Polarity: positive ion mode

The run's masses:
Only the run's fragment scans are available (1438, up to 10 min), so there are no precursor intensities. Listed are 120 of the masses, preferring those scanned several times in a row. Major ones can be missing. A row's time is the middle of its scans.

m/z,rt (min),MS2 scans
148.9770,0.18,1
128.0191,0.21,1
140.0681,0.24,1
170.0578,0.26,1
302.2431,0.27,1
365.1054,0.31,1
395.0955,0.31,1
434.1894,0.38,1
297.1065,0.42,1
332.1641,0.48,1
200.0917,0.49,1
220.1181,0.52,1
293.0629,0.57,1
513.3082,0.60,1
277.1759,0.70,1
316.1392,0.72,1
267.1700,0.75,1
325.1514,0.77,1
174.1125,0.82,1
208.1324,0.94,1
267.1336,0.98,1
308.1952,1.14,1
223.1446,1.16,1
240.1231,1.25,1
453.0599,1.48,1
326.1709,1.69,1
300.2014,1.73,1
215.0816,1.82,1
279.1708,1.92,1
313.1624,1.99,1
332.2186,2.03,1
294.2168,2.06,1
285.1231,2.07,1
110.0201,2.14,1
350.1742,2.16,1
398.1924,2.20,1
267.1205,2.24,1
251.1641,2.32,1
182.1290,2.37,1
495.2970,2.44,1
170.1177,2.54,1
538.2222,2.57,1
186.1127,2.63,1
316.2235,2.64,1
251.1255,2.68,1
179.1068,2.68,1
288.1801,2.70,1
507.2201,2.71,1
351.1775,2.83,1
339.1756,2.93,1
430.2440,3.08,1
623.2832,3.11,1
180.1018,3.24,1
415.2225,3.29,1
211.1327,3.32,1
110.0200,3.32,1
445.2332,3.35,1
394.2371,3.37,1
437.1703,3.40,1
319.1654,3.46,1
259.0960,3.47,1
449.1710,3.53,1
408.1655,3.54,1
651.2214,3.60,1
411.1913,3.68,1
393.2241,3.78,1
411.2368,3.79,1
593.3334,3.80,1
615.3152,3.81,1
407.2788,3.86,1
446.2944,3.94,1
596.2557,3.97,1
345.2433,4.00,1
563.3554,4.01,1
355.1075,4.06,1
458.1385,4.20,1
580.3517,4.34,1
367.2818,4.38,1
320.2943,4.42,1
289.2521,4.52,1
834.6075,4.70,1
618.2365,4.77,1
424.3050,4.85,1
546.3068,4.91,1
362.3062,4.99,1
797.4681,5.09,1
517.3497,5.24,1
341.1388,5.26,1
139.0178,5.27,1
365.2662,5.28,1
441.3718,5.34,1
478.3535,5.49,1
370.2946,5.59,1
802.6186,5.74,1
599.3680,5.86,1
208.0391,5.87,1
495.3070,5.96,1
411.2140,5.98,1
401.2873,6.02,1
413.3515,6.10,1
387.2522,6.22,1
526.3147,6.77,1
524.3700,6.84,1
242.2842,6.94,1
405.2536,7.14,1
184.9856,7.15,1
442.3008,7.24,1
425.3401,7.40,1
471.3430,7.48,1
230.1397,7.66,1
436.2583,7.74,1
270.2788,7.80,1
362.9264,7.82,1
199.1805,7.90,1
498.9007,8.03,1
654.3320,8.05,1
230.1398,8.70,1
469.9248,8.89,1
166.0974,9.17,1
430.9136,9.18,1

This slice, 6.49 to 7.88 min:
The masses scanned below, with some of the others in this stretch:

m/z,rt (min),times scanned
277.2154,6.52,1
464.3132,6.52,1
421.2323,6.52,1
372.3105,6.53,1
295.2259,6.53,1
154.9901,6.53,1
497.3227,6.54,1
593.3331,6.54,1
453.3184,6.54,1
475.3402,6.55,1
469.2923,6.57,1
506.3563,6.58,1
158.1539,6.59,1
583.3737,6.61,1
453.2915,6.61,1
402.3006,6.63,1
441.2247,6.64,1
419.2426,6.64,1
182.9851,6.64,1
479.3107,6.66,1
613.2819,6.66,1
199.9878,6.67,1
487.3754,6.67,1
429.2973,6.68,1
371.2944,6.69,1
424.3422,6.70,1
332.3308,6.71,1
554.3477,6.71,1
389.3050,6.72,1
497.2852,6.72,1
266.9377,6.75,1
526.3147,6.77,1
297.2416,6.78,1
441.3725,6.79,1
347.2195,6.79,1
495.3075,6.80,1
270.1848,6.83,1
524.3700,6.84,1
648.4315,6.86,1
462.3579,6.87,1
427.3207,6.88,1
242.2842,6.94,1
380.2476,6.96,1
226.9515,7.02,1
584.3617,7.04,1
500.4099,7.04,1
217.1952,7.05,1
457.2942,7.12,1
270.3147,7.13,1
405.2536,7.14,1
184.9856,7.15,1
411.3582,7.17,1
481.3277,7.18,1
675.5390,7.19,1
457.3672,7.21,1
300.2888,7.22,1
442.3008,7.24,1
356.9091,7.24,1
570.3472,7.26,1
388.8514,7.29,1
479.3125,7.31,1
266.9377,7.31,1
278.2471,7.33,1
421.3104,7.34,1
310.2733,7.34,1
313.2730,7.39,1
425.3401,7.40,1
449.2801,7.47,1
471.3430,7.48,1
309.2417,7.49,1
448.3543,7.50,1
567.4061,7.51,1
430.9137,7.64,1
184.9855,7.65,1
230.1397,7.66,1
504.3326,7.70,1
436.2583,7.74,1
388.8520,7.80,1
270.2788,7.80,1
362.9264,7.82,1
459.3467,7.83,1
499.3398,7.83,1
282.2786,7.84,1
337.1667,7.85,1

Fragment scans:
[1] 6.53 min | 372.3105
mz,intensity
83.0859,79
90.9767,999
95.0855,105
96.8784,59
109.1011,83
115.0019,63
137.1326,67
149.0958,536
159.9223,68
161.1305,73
Best ion formula, uncertain: C21H42NO4+. Some main peaks are unassigned, so the spectrum may be mixed.

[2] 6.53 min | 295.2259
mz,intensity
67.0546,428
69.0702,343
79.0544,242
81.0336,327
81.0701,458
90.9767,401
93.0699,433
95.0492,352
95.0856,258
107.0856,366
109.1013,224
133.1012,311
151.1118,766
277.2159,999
Ion C18H31O3+, likely [M+H]+ of C18H30O3; structure open. (p = 0.99). Likely class: Fatty Acyls.
Assigned peaks: m/z 277.2159 C18H29O2+ | m/z 151.1118 C10H15O+ | m/z 133.1012 C10H13+ | m/z 109.1013 C8H13+ | m/z 107.0856 C8H11+ | m/z 95.0856 C7H11+ | m/z 95.0492 C6H7O+ | m/z 93.0699 C7H9+ | m/z 81.0701 C6H9+ | m/z 81.0336 C5H5O+ | m/z 79.0544 C6H7+ | m/z 69.0702 C5H9+ | m/z 67.0546 C5H7+

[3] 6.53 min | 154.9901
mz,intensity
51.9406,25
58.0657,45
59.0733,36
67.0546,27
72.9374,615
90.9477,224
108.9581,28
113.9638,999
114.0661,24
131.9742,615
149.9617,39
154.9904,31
Likely inorganic or metal-containing ion. (p = 0.80)

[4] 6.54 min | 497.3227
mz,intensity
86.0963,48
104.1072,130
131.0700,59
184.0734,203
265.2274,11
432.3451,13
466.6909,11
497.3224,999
Fragments with one fitting formula: 104.1072 C5H14NO+, 86.0963 C5H12N+. Often a marker: 104.1072 (choline); isomers are possible. Formula: undetermined. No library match.

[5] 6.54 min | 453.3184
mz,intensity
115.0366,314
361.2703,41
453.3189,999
Ion C24H46NaO6+, likely [M+Na]+ of C24H46O6; structure open. (p = 0.71).
Assigned peaks: m/z 453.3189 precursor | m/z 361.2703 C21H38NaO3+ | m/z 115.0366 C3H8NaO3+

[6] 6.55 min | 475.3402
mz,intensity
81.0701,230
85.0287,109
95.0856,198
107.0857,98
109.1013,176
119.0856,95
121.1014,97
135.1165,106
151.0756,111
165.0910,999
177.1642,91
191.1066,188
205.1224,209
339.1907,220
Composition C29H47O5+; not identified further. (p = 0.91). Likely class: Prenol lipids. This scan alone may not settle the call.
Assigned peaks: m/z 205.1224 C13H17O2+ | m/z 191.1066 C12H15O2+ | m/z 177.1642 C13H21+ | m/z 165.0910 C10H13O2+ | m/z 151.0756 C9H11O2+ | m/z 135.1165 C10H15+ | m/z 121.1014 C9H13+ | m/z 119.0856 C9H11+ | m/z 109.1013 C8H13+ | m/z 107.0857 C8H11+ | m/z 95.0856 C7H11+ | m/z 85.0287 C4H5O2+ | m/z 81.0701 C6H9+

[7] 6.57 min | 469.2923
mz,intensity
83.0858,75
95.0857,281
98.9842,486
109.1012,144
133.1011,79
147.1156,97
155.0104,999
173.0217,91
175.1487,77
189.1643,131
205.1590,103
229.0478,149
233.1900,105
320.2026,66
Elutes with scan 5, and together they fit one molecule, C24H46O6, as [M+Na]+ there and [M+K]+ here. Going by this scan only: A weak lead: LPG O-16:1, C22H45O8P, [M+H]+. (p = 0.67).
Assigned peaks: m/z 233.1900 C16H25O+ | m/z 229.0478 C6H14O7P+ | m/z 205.1590 C14H21O+ | m/z 189.1643 C14H21+ | m/z 175.1487 C13H19+ | m/z 173.0217 C3H10O6P+ | m/z 155.0104 C3H8O5P+ | m/z 133.1011 C10H13+ | m/z 109.1012 C8H13+ | m/z 98.9842 H4O4P+ | m/z 95.0857 C7H11+ | m/z 83.0858 C6H11+

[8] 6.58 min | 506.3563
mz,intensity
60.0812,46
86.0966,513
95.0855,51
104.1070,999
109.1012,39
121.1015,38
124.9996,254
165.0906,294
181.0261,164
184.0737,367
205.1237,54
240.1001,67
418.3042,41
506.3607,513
Fragments with one fitting formula: 104.1070 C5H14NO+, 95.0855 C7H11+, 86.0966 C5H12N+. Often a marker: 104.1070 (choline); isomers are possible. Formula: undetermined. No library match. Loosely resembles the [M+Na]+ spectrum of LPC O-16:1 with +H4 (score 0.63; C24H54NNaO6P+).

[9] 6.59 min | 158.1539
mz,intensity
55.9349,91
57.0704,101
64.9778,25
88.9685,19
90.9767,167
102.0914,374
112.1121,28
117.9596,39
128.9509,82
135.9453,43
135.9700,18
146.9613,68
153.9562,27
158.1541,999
Ion C9H20NO+, likely [M+H]+ of C9H19NO; structure open.

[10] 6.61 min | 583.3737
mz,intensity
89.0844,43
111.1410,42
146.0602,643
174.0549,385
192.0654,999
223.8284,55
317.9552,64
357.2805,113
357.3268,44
Ion C34H51N2O6+, likely [M+NH4]+ of C34H47NO6; structure open. (p = 0.81). Likely class: Steroids and steroid derivatives.
Ranked candidates for C34H47NO6 [M+NH4]+: CC(CCC(=O)O)C1CCC2C3C(O)CC4CC(OC(=O)CC5C(=O)Nc6ccccc65)CCC4(C)C3CCC12C (in silico): 0.13 | CC(CCC(=O)O)C1CCC2C3CC(O)C4CC(OC(=O)CC5C(=O)Nc6ccccc65)CCC4(C)C3CCC12C (in silico): 0.07 | something else: 0.80
Assigned peaks: m/z 357.3268 C24H41N2+ | m/z 357.2805 C24H37O2+ | m/z 192.0654 C10H10NO3+ | m/z 174.0549 C10H8NO2+ | m/z 146.0602 C9H8NO+

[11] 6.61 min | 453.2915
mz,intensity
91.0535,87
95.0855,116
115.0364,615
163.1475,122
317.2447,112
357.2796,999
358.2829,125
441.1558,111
Fragments with one fitting formula: 163.1475 C12H19+, 95.0855 C7H11+. Formula: undetermined. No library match.

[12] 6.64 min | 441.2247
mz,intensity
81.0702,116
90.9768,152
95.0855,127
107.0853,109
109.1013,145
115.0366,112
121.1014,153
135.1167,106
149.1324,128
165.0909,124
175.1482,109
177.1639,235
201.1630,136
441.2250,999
Ion C24H34NaO6+, likely [M+Na]+ of C24H34O6; structure open. (p = 0.78). Likely class: Prenol lipids. Another ion of the same compound would help confirm this.
Assigned peaks: m/z 441.2250 precursor | m/z 201.1630 C15H21+ | m/z 177.1639 C13H21+ | m/z 175.1482 C13H19+ | m/z 165.0909 C10H13O2+ | m/z 149.1324 C11H17+ | m/z 135.1167 C10H15+ | m/z 121.1014 C9H13+ | m/z 115.0366 C3H8NaO3+ | m/z 109.1013 C8H13+ | m/z 107.0853 C8H11+ | m/z 95.0855 C7H11+ | m/z 81.0702 C6H9+

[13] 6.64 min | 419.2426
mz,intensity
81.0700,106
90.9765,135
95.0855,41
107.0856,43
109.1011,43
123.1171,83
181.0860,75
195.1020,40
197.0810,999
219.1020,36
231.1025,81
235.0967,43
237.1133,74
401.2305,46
Appears at about the same time as scan 12, and the two masses fit one molecule, C24H34O6, as [M+Na]+ there and [M+H]+ here. The ion is then C24H35O6+.
Assigned peaks: m/z 237.1133 C13H17O4+ | m/z 235.0967 C13H15O4+ | m/z 231.1025 C14H15O3+ | m/z 197.0810 C10H13O4+ | m/z 181.0860 C10H13O3+ | m/z 123.1171 C9H15+ | m/z 109.1011 C8H13+ | m/z 107.0856 C8H11+ | m/z 95.0855 C7H11+ | m/z 81.0700 C6H9+

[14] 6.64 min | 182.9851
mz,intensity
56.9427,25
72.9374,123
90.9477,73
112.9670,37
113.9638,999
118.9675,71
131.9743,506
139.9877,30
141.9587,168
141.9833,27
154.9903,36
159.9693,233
Likely inorganic or metal-containing ion. (p = 0.80)

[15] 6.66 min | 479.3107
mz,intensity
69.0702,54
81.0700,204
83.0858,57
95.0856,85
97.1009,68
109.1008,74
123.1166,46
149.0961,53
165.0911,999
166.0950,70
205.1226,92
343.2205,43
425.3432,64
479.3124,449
Tentative formulas, best first: C26H43N2O6+ 0.53. Assuming C26H43N2O6+: assigned product ions: 205.1226 C13H17O2+, 165.0911 C10H13O2+, 149.0961 C10H13O+, 123.1166 C9H15+, 109.1008 C8H13+, 97.1009 C7H13+, 95.0856 C7H11+, 83.0858 C6H11+, 81.0700 C6H9+, 69.0702 C5H9+. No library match.

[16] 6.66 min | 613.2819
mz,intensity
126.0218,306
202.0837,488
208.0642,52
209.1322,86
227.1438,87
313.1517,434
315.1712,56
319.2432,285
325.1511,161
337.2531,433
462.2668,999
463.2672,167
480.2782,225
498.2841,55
[M+NH4]+ of C26H45NO10S2; a weak lead is 3-Sulfocholyltaurine, CC(CCC(=O)NCCS(=O)(=O)O)C1CCC2C3C(O)CC4CC(OS(=O)(=O)O)CCC4(C)C3CC(O)C12C or something close to it. (p = 0.52). Likely class: Steroids and steroid derivatives.
Ranked candidates for C26H45NO10S2 [M+NH4]+: 3-Sulfocholyltaurine, CC(CCC(=O)NCCS(=O)(=O)O)C1CCC2C3C(O)CC4CC(OS(=O)(=O)O)CCC4(C)C3CC(O)C12C: 0.28 | CC(CCC(=O)NCCS(=O)(=O)O)C1CCC2C3C(OS(=O)(=O)O)CC4CC(O)CCC4(C)C3CC(O)C12C: 0.14 | CC(CCC(=O)NCCS(=O)(=O)O)C1CCC2C3C(O)CC4CC(O)CCC4(C)C3CC(OS(=O)(=O)O)C12C (in silico): 0.03 | something else: 0.55
Assigned peaks: m/z 315.1712 C18H23N2O3+ | m/z 313.1517 C13H29O4S2+ | m/z 227.1438 C16H19O+ | m/z 208.0642 C7H14NO4S+ | m/z 126.0218 C2H8NO3S+

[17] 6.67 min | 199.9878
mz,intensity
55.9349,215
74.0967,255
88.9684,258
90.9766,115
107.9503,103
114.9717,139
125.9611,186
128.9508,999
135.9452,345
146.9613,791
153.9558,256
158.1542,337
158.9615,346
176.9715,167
Likely inorganic or metal-containing ion. (p = 0.80)

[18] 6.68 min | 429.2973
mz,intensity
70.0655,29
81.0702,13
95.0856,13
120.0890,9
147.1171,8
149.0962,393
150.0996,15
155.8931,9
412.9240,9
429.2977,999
Composition C25H42NaO4+; not identified further. Another ion of the same compound would help confirm this. (p = 0.97).
Assigned peaks: m/z 429.2977 precursor | m/z 149.0962 C10H13O+

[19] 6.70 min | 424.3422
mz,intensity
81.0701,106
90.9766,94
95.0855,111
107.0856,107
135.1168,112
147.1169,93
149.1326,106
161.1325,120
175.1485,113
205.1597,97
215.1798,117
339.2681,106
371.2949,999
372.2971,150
[M+NH4]+ of C25H42O4; probably Methyl Deoxycholate, COC(=O)CCC(C)C1CCC2C3CCC4CC(O)CCC4(C)C3CC(O)C12C or a near isomer. (p = 0.86). Likely class: Steroids and steroid derivatives.
Ranked candidates for C25H42O4 [M+NH4]+: Methyl Deoxycholate, COC(=O)CCC(C)C1CCC2C3CCC4CC(O)CCC4(C)C3CC(O)C12C: 0.38 | COC(=O)CCC(C)C1CCC2C3C(O)CC4CC(O)CCC4(C)C3CCC12C: 0.08 | COC(=O)CCC(C)C1CCC2C3CC(O)C4CC(O)CCC4(C)C3CCC12C: 0.04 | COC(=O)CCC(C)C1CCC2C3CCC4CC(O)CCC4(C)C3C(O)CC12C: 0.03 | something else: 0.47
Assigned peaks: m/z 371.2949 C25H39O2+ | m/z 339.2681 C24H35O+ | m/z 215.1798 C16H23+ | m/z 205.1597 C14H21O+ | m/z 175.1485 C13H19+ | m/z 161.1325 C12H17+ | m/z 149.1326 C11H17+ | m/z 147.1169 C11H15+ | m/z 135.1168 C10H15+ | m/z 107.0856 C8H11+ | m/z 95.0855 C7H11+ | m/z 81.0701 C6H9+

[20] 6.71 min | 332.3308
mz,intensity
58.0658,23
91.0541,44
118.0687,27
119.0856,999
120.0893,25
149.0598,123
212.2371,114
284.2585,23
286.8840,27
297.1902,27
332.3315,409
[M]+ of C23H42N; probably dodecyl-[(4-ethylphenyl)methyl]-dimethylazanium, CCCCCCCCCCCC[N+](C)(C)Cc1ccc(CC)cc1 or a near isomer. (p = 0.72).
Assigned peaks: m/z 332.3315 precursor | m/z 212.2371 C14H30N+ | m/z 119.0856 C9H11+ | m/z 91.0541 C7H7+

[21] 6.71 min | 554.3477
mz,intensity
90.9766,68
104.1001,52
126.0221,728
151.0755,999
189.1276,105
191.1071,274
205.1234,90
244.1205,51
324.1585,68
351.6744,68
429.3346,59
Ion C30H52NO6S+, likely [M+H]+ of C30H51NO6S; structure open. (p = 0.96). Likely class: Prenol lipids.
Ranked candidates for C30H51NO6S [M+H]+: Cc1c(O)cc2c(c1C)OC(C)(CCCC(C)CCCC(C)CCCC(C)C(=O)NCCS(=O)(=O)O)CC2 (in silico): 0.21 | something else: 0.79
Assigned peaks: m/z 429.3346 C28H45O3+ | m/z 205.1234 C13H17O2+ | m/z 191.1071 C12H15O2+ | m/z 189.1276 C13H17O+ | m/z 151.0755 C9H11O2+ | m/z 126.0221 C2H8NO3S+

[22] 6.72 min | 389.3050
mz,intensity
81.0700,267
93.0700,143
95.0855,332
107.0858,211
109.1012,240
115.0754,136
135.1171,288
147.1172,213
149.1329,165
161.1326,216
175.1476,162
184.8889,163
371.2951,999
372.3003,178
Appears at about the same time as scan 19, and together they fit one molecule, C25H42O4, as [M+NH4]+ there and [M+H-H2O]+ here. The ion is then C25H41O3+.
Assigned peaks: m/z 371.2951 C25H39O2+ | m/z 175.1476 C13H19+ | m/z 161.1326 C12H17+ | m/z 149.1329 C11H17+ | m/z 147.1172 C11H15+ | m/z 135.1171 C10H15+ | m/z 115.0754 C6H11O2+ | m/z 109.1012 C8H13+ | m/z 107.0858 C8H11+ | m/z 95.0855 C7H11+ | m/z 93.0700 C7H9+ | m/z 81.0700 C6H9+

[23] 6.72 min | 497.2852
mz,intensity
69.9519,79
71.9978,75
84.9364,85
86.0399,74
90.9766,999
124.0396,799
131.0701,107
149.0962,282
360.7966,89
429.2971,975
Fragments with one fitting formula: 149.0962 C10H13O+, 124.0396 C6H6NO2+. Formula: undetermined. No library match.

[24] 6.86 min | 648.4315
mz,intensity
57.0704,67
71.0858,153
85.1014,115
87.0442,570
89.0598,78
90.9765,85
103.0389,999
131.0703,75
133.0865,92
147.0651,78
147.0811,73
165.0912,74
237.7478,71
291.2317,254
Ion C33H62NO11+, likely [M+NH4]+ of C33H58O11; structure open. (p = 0.96).
Ranked candidates for C33H58O11 [M+NH4]+: CCCCCCCCCc1ccc(OCCOCCOCCOCCOCCOCCOCCOCCOCC(=O)O)cc1 (in silico): 0.11 | CCC(C)CCC(CC)c1ccc(OCCOCCOCCOCCOCCOCCOCCOCCOCC(=O)O)cc1: 0.05 | something else: 0.84
Assigned peaks: m/z 291.2317 C19H31O2+ | m/z 165.0912 C10H13O2+ | m/z 147.0811 C10H11O+ | m/z 147.0651 C6H11O4+ | m/z 133.0865 C6H13O3+ | m/z 131.0703 C6H11O3+ | m/z 103.0389 C4H7O3+ | m/z 89.0598 C4H9O2+ | m/z 87.0442 C4H7O2+ | m/z 85.1014 C6H13+ | m/z 71.0858 C5H11+ | m/z 57.0704 C4H9+

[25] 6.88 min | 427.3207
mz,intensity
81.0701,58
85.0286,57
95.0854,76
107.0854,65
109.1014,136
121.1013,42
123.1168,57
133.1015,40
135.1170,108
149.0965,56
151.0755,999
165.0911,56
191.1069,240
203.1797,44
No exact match. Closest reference: a known compound, CC(C)=CCCC(C)=CCCC(C)=CCC=C(C)CCc1cc(O)cc(O)c1O ([M+H]+ 399.2894), shifted by +28.0313 (+C2H4). So [M+H]+ of C28H42O3. The link is tentative.
Assigned peaks: m/z 203.1797 C15H23+ | m/z 191.1069 C12H15O2+ | m/z 165.0911 C10H13O2+ | m/z 151.0755 C9H11O2+ | m/z 135.1170 C10H15+ | m/z 133.1015 C10H13+ | m/z 123.1168 C9H15+ | m/z 121.1013 C9H13+ | m/z 109.1014 C8H13+ | m/z 107.0854 C8H11+ | m/z 95.0854 C7H11+ | m/z 81.0701 C6H9+

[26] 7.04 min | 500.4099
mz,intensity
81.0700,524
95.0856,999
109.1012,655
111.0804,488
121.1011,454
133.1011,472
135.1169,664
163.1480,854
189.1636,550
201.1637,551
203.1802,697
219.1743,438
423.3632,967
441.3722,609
Best ion formula, uncertain: C32H54NO3+. (p = 0.76).
Assigned peaks: m/z 441.3722 C30H49O2+ | m/z 423.3632 C30H47O+ | m/z 219.1743 C15H23O+ | m/z 203.1802 C15H23+ | m/z 201.1637 C15H21+ | m/z 189.1636 C14H21+ | m/z 163.1480 C12H19+ | m/z 135.1169 C10H15+ | m/z 133.1011 C10H13+ | m/z 121.1011 C9H13+ | m/z 111.0804 C7H11O+ | m/z 109.1012 C8H13+ | m/z 95.0856 C7H11+ | m/z 81.0700 C6H9+

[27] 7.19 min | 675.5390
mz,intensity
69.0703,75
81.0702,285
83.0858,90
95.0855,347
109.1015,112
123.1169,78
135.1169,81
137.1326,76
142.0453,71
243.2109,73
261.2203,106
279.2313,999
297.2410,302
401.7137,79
Fragments with one fitting formula: 137.1326 C10H17+, 135.1169 C10H15+, 123.1169 C9H15+, 109.1015 C8H13+, 95.0855 C7H11+, 83.0858 C6H11+, 81.0702 C6H9+, 69.0703 C5H9+. Formula: undetermined. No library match.

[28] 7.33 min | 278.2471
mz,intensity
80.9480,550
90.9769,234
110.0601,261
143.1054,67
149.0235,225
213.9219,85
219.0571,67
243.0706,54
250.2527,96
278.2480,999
Neutral losses: CO to 250.2527. Fragments with one fitting formula: 110.0601 C6H8NO+. Formula: undetermined. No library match.

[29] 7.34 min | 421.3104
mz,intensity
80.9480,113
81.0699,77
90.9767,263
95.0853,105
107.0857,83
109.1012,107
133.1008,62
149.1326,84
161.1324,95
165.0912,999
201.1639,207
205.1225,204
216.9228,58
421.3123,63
Composition C29H41O2+; not identified further. (p = 0.92).
Ranked candidates: CC(C)=CCCC(C)=CC=CC(C)=CC=CC1(C)CCc2c(C)c(O)c(C)c(C)c2O1 as [M+H]+: 0.19 | COc1cc(C)c(OC)c(CC=C(C)CC(O)C=C(C)CCC=C(C)C(O)CC=C(C)C)c1 as [M+H-2H2O]+ (in silico): 0.08 | something else: 0.73
Assigned peaks: m/z 421.3123 precursor | m/z 205.1225 C13H17O2+ | m/z 201.1639 C15H21+ | m/z 165.0912 C10H13O2+ | m/z 161.1324 C12H17+ | m/z 149.1326 C11H17+ | m/z 133.1008 C10H13+ | m/z 109.1012 C8H13+ | m/z 107.0857 C8H11+ | m/z 95.0853 C7H11+ | m/z 81.0699 C6H9+

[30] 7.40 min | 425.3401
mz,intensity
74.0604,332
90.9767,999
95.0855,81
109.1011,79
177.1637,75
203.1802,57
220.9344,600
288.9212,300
Best ion formula, uncertain: C29H45O2+. This scan alone may not settle the call. Some main peaks are unassigned, so the spectrum may be mixed.

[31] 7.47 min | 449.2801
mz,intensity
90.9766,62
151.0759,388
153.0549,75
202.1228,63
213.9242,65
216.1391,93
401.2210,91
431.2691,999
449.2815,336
Composition C28H37N2O3+; not identified further. (p = 0.99).
Assigned peaks: m/z 449.2815 precursor | m/z 431.2691 C28H35N2O2+ | m/z 401.2210 C26H29N2O2+ | m/z 216.1391 C14H18NO+ | m/z 202.1228 C13H16NO+ | m/z 153.0549 C8H9O3+ | m/z 151.0759 C9H11O2+

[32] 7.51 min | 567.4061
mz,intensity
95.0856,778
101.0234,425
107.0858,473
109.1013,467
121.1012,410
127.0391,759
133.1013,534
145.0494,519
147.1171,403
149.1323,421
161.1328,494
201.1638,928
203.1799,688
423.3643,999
Composition C36H55O5+; not identified further. (p = 0.97). Likely class: Prenol lipids.
Assigned peaks: m/z 423.3643 C30H47O+ | m/z 203.1799 C15H23+ | m/z 201.1638 C15H21+ | m/z 161.1328 C12H17+ | m/z 149.1323 C11H17+ | m/z 147.1171 C11H15+ | m/z 145.0494 C6H9O4+ | m/z 133.1013 C10H13+ | m/z 127.0391 C6H7O3+ | m/z 121.1012 C9H13+ | m/z 109.1013 C8H13+ | m/z 107.0858 C8H11+ | m/z 101.0234 C4H5O3+ | m/z 95.0856 C7H11+

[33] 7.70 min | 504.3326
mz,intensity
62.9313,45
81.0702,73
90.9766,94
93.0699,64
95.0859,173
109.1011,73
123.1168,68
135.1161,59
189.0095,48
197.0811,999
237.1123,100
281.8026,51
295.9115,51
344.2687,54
Composition C29H46NO6+; not identified further. (p = 0.97).
Assigned peaks: m/z 237.1123 C13H17O4+ | m/z 197.0811 C10H13O4+ | m/z 135.1161 C10H15+ | m/z 123.1168 C9H15+ | m/z 109.1011 C8H13+ | m/z 95.0859 C7H11+ | m/z 93.0699 C7H9+ | m/z 81.0702 C6H9+

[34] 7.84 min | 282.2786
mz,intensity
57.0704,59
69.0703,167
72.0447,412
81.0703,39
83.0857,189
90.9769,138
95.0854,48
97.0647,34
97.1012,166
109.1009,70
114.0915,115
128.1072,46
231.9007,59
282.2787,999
A weak lead: FA 16:1 amide of dimethylamine, C18H35NO, [M+H]+. (p = 0.58).
Assigned peaks: m/z 282.2787 precursor | m/z 128.1072 C7H14NO+ | m/z 114.0915 C6H12NO+ | m/z 109.1009 C8H13+ | m/z 97.1012 C7H13+ | m/z 97.0647 C6H9O+ | m/z 95.0854 C7H11+ | m/z 83.0857 C6H11+ | m/z 81.0703 C6H9+ | m/z 72.0447 C3H6NO+ | m/z 69.0703 C5H9+ | m/z 57.0704 C4H9+

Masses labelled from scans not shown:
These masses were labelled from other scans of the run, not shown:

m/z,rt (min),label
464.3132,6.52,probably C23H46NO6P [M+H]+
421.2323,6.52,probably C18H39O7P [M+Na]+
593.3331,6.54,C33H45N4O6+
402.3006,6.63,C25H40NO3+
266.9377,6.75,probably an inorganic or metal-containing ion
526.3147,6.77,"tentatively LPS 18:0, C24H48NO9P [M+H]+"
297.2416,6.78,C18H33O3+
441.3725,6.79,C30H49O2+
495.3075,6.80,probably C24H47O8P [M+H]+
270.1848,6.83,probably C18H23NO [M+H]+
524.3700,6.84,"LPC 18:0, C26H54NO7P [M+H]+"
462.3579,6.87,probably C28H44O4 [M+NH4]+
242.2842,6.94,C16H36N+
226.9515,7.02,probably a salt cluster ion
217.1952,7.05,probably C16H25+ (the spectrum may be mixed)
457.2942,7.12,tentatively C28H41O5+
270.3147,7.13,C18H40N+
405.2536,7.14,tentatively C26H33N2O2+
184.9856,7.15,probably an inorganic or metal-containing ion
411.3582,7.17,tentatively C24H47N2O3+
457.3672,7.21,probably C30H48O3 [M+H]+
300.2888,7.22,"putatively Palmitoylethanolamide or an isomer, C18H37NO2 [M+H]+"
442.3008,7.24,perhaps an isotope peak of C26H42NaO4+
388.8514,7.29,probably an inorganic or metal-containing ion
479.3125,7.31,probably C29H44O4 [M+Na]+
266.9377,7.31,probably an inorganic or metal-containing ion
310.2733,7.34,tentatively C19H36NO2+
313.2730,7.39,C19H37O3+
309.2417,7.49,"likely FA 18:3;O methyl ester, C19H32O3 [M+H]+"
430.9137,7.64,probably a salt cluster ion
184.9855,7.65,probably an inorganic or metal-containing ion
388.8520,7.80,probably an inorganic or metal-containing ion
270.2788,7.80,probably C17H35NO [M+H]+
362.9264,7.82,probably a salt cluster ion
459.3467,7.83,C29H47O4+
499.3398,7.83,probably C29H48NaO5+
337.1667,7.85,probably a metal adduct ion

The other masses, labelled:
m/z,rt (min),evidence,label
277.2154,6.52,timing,probably [M+H-H2O]+ of the molecule that gives 295.2259 (C18H30O3)
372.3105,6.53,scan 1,tentatively C21H42NO4+ (the spectrum may be mixed)
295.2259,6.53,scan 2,probably C18H30O3 [M+H]+
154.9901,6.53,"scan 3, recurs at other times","probably an inorganic or metal-containing ion (perhaps background, or a peak's tail)"
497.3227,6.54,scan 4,no label
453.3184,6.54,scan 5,probably C24H46O6 [M+Na]+
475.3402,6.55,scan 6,probably C29H47O5+
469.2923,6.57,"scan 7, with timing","tentatively LPG O-16:1, C22H45O8P [M+H]+, though it may just be [M+K]+ of the molecule that gives 453.3184 (C24H46O6)"
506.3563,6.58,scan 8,no label
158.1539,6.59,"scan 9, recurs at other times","probably C9H19NO [M+H]+ (perhaps background, or a peak's tail)"
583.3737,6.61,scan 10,probably C34H47NO6 [M+NH4]+
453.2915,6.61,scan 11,no label
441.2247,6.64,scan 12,probably C24H34O6 [M+Na]+
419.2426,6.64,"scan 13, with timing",probably [M+H]+ of the molecule that gives 441.2247 (C24H34O6)
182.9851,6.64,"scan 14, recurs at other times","probably an inorganic or metal-containing ion (perhaps background, or a peak's tail)"
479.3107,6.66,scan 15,no label
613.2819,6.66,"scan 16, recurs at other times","tentatively 3-Sulfocholyltaurine or an isomer, C26H45NO10S2 [M+NH4]+ (perhaps background, or a peak's tail)"
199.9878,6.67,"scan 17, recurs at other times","probably an inorganic or metal-containing ion (perhaps background, or a peak's tail)"
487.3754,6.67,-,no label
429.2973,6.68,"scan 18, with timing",probably [M+Na]+ of the molecule that gives 424.3422 (likely Methyl Deoxycholate or an isomer)
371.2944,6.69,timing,probably [M+H-2H2O]+ of the molecule that gives 424.3422 (likely Methyl Deoxycholate or an isomer)
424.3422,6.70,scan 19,"likely Methyl Deoxycholate or an isomer, C25H42O4 [M+NH4]+"
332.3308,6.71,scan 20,"likely dodecyl-[(4-ethylphenyl)methyl]-dimethylazanium or an isomer, C23H42N [M]+, usually a lab contaminant"
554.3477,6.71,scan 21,probably C30H51NO6S [M+H]+
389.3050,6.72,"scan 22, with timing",probably [M+H-H2O]+ of the molecule that gives 424.3422 (likely Methyl Deoxycholate or an isomer)
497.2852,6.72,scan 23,no label
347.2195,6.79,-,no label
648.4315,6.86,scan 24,probably C33H58O11 [M+NH4]+
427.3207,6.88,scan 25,probably C28H42O3 [M+H]+
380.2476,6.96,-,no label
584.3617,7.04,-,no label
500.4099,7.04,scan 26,tentatively C32H54NO3+
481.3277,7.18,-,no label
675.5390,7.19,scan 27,no label
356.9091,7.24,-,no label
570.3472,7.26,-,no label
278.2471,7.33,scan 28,no label
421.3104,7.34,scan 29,C29H41O2+
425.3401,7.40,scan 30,tentatively C29H45O2+ (the spectrum may be mixed)
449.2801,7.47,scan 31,C28H37N2O3+
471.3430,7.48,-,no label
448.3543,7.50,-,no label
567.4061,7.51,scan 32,C36H55O5+
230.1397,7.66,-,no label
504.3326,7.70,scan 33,C29H46NO6+
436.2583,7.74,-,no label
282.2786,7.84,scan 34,"tentatively FA 16:1 amide of dimethylamine, C18H35NO [M+H]+"

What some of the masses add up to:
- At 6.53 min, 2 masses probably come from one molecule, C18H30O3: 295.2259 [M+H]+ and 277.2154 [M+H-H2O]+.
- At 6.64 min, 2 masses probably come from one molecule, C24H34O6: 441.2247 [M+Na]+ and 419.2426 [M+H]+.
- At 6.70 min, 4 masses probably come from one molecule, likely Methyl Deoxycholate or an isomer (C25H42O4): 424.3422 [M+NH4]+, 429.2973 [M+Na]+, 389.3050 [M+H-H2O]+ and 371.2944 [M+H-2H2O]+.